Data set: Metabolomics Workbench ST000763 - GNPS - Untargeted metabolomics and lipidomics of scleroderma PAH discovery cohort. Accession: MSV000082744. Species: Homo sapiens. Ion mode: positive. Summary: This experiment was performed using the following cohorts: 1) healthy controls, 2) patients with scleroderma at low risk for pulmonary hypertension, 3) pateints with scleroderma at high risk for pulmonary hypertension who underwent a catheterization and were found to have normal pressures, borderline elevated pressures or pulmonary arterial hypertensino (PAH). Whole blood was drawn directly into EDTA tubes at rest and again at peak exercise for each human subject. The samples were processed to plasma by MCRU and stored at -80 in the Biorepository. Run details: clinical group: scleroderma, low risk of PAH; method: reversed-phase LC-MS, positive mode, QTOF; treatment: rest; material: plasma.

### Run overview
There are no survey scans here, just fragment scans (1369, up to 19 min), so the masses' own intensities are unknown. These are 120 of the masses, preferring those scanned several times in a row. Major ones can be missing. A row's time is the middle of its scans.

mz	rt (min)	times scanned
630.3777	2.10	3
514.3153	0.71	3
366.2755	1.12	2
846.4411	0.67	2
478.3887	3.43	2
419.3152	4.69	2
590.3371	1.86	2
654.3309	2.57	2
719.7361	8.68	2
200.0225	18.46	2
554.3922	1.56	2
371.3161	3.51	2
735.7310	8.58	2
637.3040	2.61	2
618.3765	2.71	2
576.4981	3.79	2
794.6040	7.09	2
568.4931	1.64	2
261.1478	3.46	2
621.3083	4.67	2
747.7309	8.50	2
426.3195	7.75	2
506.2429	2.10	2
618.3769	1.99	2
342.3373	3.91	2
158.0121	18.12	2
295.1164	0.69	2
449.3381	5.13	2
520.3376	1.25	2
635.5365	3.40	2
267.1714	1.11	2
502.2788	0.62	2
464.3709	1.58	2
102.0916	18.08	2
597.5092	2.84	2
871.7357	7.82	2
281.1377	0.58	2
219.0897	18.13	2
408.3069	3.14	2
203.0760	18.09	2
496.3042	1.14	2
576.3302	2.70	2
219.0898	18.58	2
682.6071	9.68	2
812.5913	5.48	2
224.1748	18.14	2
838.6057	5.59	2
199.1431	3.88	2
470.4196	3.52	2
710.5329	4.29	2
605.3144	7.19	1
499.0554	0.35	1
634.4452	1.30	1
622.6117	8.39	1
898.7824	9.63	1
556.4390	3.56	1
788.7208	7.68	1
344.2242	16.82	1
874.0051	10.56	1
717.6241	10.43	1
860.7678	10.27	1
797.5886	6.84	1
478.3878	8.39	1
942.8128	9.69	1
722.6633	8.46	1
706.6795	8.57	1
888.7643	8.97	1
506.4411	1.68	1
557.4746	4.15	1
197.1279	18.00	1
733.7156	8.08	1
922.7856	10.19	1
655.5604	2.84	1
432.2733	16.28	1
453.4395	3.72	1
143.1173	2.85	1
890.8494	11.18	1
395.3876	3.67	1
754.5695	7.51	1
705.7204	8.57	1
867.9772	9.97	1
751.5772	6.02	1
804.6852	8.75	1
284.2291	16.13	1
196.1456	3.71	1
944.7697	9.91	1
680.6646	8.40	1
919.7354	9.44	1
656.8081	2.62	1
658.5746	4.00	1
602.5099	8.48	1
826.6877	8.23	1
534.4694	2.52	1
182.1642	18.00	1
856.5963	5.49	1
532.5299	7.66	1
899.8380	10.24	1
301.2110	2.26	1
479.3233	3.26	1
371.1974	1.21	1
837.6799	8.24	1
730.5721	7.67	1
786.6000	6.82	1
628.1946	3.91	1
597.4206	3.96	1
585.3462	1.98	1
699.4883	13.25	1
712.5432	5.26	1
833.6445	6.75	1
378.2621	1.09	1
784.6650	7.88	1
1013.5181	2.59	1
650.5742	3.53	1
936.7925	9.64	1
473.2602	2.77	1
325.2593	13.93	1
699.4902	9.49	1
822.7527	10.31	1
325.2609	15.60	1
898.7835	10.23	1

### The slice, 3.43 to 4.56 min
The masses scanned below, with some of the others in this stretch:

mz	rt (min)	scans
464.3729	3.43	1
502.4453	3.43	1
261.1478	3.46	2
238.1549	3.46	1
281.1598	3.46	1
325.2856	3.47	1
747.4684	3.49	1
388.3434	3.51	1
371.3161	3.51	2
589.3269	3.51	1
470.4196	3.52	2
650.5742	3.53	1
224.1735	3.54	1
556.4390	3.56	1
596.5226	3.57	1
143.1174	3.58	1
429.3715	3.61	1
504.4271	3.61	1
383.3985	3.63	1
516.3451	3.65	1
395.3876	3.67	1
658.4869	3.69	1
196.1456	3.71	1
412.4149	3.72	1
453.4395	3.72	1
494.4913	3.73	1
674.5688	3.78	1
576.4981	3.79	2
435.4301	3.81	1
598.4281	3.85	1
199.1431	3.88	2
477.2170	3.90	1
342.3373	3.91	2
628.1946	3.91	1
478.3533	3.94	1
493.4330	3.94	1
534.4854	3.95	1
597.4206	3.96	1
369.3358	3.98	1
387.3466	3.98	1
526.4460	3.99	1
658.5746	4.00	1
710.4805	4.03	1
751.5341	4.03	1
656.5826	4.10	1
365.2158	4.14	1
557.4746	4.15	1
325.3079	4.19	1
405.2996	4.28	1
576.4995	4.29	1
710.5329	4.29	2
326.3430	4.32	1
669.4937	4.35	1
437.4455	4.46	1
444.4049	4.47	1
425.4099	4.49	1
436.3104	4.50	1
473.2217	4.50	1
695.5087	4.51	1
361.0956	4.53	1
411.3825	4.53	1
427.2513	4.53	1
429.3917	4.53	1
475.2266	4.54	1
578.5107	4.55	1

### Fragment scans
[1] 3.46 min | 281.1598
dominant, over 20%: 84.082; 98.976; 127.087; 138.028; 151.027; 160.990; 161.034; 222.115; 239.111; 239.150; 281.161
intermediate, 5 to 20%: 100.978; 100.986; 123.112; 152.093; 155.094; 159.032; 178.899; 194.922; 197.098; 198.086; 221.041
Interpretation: Mass differences fit C2H2O to 239.150. No confident formula. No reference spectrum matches.

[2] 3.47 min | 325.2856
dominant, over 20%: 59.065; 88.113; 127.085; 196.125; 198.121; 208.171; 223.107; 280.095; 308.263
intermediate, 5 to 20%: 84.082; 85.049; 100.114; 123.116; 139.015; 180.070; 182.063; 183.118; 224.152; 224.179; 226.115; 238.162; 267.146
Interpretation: Small ions: 88.113 C5H14N+, 84.082 C5H10N+. No confident formula. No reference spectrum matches.

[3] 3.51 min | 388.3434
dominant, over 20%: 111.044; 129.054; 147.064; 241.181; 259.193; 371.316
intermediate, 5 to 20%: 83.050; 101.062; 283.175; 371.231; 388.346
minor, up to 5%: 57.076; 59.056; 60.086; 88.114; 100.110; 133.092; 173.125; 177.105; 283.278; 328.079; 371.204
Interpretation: Tentative composition C22H46NO4+. Another ion of the same compound would help confirm this.
Peaks: m/z 388.346 C22H46NO4+ precursor; m/z 371.316 C22H43O4+; m/z 129.054 C6H9O3+; m/z 111.044 C6H7O2+; m/z 83.050 C5H7O+

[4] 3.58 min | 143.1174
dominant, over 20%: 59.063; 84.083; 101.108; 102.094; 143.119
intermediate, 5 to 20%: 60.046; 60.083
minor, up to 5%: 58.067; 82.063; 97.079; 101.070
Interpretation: Tentative composition C7H15N2O+. Another ion of the same compound would help confirm this.

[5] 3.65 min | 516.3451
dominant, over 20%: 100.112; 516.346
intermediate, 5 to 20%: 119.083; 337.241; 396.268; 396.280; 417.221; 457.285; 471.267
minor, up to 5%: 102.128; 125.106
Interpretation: Tentative composition C29H51KNO4+. Another ion of the same compound would help confirm this.
Peaks: m/z 516.346 C29H51KNO4+ precursor; m/z 396.280 C25H41KO+•; m/z 396.268 C24H39KNO+; m/z 100.112 C6H14N+

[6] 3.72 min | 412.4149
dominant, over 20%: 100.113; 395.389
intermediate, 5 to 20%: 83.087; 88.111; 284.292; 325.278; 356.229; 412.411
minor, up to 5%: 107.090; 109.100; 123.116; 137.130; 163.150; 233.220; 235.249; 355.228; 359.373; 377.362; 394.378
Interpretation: Composition C26H54NO2+; not identified further. A better scan would help confirm this.
Peaks: m/z 412.411 C26H54NO2+ precursor; m/z 395.389 C26H51O2+

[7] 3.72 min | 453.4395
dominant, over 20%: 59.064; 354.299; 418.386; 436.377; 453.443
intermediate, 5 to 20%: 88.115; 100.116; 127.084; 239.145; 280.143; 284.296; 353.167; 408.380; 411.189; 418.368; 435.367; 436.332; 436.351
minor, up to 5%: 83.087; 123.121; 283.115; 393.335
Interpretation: Tentative composition C28H57N2O2+. Another ion of the same compound would help confirm this.

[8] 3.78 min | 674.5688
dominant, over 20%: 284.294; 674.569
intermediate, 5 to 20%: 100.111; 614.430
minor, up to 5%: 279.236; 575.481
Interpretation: Small ions: 100.111 C6H14N+. Ranked ion formulas (unconfirmed): C42H76NO5+, score 0.43. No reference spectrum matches.

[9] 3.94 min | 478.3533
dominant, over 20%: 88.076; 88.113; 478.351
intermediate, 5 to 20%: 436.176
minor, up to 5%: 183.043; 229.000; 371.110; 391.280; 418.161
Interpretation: Small ions: 88.113 C5H14N+, 88.076 C4H10NO+. Ranked ion formulas (unconfirmed): C28H48NO5+, score 0.41. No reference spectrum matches.

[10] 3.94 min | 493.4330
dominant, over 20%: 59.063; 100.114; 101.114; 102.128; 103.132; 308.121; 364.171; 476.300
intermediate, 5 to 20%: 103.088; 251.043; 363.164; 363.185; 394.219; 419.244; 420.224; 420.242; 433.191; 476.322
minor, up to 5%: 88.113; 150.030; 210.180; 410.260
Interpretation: Small ions: 103.088 C4H11N2O+, 102.128 C6H16N+. No confident formula. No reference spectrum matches.

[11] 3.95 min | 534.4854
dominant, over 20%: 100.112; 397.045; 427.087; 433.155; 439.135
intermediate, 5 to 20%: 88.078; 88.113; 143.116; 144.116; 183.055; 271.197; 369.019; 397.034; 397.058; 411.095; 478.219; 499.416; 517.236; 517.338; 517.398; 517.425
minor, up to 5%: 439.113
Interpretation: Small ions: 100.112 C6H14N+, 88.113 C5H14N+. No confident formula. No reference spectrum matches.

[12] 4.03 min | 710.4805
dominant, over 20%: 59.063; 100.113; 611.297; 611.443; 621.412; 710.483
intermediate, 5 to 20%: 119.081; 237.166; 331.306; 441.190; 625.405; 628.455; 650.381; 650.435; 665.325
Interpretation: Small ions: 119.081 C4H11N2O2+, 100.113 C6H14N+. No confident formula. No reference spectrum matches.

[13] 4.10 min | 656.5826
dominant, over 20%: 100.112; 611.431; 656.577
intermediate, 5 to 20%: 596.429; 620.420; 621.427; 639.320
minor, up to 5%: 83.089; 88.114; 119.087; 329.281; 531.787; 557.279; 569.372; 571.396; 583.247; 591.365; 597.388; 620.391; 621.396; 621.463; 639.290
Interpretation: Small ions: 119.087 C9H11+, 100.112 C6H14N+. No confident formula. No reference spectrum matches.

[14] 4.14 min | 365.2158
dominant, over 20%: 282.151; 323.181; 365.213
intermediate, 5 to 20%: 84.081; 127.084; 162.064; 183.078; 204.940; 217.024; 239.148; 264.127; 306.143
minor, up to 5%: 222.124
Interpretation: Mass differences fit C3H9N to 306.143. Small ions: 84.081 C5H10N+. No confident formula. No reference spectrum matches.

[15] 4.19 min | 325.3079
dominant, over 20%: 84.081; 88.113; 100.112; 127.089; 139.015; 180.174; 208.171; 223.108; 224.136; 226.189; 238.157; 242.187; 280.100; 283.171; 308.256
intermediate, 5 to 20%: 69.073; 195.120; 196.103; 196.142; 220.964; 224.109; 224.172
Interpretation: Small ions: 100.112 C6H14N+, 88.113 C5H14N+, 84.081 C5H10N+. No confident formula. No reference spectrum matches.

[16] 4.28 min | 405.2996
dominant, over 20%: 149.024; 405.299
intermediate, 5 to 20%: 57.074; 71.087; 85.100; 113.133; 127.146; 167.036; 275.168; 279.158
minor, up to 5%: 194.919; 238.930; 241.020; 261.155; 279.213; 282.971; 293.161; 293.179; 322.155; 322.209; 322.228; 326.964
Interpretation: Composition C25H41O4+; not identified further. A better scan would help confirm this.

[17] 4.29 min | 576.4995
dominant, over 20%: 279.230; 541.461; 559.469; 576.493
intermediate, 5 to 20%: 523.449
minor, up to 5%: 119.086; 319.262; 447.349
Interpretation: Mass differences fit H2O + NH3 to 541.461. Ranked ion formulas (unconfirmed): C36H66NO4+, score 0.60. The first would be C36H62O4 as [M+NH4]+. Assuming C36H66NO4+: assigned product ions: 559.469 C36H63O4+, 541.461 C36H61O3+, 523.449 C36H59O2+, 279.230 C18H31O2+. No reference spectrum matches.

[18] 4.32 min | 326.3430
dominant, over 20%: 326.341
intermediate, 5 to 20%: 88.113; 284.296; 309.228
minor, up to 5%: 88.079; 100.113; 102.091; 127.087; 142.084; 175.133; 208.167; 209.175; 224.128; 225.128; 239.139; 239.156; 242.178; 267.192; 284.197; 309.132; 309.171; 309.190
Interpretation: Tentative composition C21H44NO+. A better scan would help confirm this.

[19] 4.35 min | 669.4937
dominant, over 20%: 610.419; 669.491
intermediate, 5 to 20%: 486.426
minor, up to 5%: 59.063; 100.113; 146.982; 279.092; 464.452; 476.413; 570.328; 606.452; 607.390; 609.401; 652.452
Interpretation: Likely formula C35H71N2O6P ([M+Na]+, ion C35H71N2NaO6P+). Class: Sphingolipids.
Peaks: m/z 669.491 C35H71N2NaO6P+ precursor; m/z 610.419 C32H62NNaO6P+; m/z 100.113 C6H14N+

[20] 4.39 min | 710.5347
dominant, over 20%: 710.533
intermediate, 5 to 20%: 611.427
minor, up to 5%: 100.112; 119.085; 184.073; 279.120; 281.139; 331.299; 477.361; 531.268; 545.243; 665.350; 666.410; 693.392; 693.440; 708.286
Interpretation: Small ions: 119.085 C9H11+, 100.112 C6H14N+. Ranked ion formulas (unconfirmed): C44H72NO6+, score 0.32. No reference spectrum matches.

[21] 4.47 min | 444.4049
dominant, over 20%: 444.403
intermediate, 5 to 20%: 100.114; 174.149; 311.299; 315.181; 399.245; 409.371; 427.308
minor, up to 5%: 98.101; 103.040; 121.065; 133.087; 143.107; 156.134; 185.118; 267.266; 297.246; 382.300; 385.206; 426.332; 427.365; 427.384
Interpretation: Tentative composition C26H54NO4+. A better scan would help confirm this.

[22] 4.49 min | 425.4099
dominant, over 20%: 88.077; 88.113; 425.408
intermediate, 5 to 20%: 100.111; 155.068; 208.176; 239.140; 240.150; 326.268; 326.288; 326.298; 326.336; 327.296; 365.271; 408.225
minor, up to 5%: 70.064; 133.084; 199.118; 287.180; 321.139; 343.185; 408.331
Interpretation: Small ions: 100.111 C6H14N+, 88.113 C5H14N+, 88.077 C4H10NO+. Ranked ion formulas (unconfirmed): C26H53N2O2+, score 0.28. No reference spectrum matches.

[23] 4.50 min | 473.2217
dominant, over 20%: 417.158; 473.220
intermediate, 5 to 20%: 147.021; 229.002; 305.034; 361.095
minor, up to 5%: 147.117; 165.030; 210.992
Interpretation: Mass differences fit C4H8 to 417.158. Ranked ion formulas (unconfirmed): C23H39O6P2+, score 0.16. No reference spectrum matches.

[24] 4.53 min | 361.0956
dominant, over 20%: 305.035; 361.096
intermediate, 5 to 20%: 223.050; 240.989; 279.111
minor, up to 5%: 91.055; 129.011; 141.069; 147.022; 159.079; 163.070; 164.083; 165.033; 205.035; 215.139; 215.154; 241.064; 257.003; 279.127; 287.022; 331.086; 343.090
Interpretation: Tentative composition C15H23O6P2+. Possibly formed in the source.
Peaks: m/z 361.096 C15H23O6P2+ precursor; m/z 331.086 C14H21O5P2+; m/z 305.035 C11H15O6P2+; m/z 287.022 C11H13O5P2+; m/z 223.050 C4H17O6P2+; m/z 164.083 C10H12O2+•; m/z 147.022 C5H8O3P+; m/z 141.069 C11H9+; m/z 91.055 C7H7+

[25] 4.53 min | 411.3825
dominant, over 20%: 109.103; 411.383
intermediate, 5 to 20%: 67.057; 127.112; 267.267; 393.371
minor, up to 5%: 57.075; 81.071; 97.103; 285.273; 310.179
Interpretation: Tentative composition C26H51O3+. A better scan would help confirm this.

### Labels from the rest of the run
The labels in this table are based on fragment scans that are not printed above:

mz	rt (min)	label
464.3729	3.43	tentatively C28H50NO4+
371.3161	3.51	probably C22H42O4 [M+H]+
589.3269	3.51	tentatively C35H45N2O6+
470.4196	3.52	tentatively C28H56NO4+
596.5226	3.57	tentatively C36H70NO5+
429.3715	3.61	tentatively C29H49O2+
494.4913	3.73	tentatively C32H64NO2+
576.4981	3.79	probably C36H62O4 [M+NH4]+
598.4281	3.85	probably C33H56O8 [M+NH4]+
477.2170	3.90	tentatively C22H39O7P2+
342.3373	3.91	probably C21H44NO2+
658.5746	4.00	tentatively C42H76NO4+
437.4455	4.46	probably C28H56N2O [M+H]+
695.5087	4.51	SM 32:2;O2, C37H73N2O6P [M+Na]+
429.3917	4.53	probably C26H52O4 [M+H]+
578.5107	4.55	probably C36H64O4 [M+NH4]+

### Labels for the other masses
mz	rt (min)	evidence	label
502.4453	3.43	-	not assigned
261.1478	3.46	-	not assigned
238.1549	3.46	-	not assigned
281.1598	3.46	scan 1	not assigned
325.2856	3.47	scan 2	not assigned
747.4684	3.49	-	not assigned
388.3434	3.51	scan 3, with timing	probably [M+NH4]+ of the molecule that gives 371.3161 (C22H42O4)
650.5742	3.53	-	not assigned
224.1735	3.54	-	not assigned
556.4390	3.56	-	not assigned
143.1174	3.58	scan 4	tentatively C7H15N2O+
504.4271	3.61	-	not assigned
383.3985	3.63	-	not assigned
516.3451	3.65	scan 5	tentatively C29H51KNO4+
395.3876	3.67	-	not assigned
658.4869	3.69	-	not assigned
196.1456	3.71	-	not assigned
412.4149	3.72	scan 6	probably C26H54NO2+
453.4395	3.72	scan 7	tentatively C28H57N2O2+
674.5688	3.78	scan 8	not assigned
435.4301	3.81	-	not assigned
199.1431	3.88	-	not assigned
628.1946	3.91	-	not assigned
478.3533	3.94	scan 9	not assigned
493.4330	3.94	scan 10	not assigned
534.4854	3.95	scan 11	not assigned
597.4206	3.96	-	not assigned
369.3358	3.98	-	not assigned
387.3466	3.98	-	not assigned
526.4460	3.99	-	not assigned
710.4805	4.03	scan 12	not assigned
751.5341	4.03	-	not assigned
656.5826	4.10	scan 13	not assigned
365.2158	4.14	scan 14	not assigned
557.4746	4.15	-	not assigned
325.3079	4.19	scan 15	not assigned
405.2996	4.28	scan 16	probably C25H41O4+
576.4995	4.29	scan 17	not assigned
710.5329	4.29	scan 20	not assigned
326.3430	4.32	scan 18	tentatively C21H44NO+
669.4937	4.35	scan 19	probably C35H71N2O6P [M+Na]+
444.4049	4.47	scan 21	tentatively C26H54NO4+
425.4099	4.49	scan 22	not assigned
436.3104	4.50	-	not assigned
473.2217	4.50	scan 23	not assigned
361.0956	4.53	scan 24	tentatively C15H23O6P2+
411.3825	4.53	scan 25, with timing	probably [M+H-H2O]+ of the molecule that gives 429.3917 (C26H52O4)
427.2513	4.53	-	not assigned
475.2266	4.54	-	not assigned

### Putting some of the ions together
- At 3.51 min, 2 masses probably come from one molecule, C22H42O4: 371.3161 [M+H]+ and 388.3434 [M+NH4]+.
- At 4.53 min, 2 masses probably come from one molecule, C26H52O4: 429.3917 [M+H]+ and 411.3825 [M+H-H2O]+.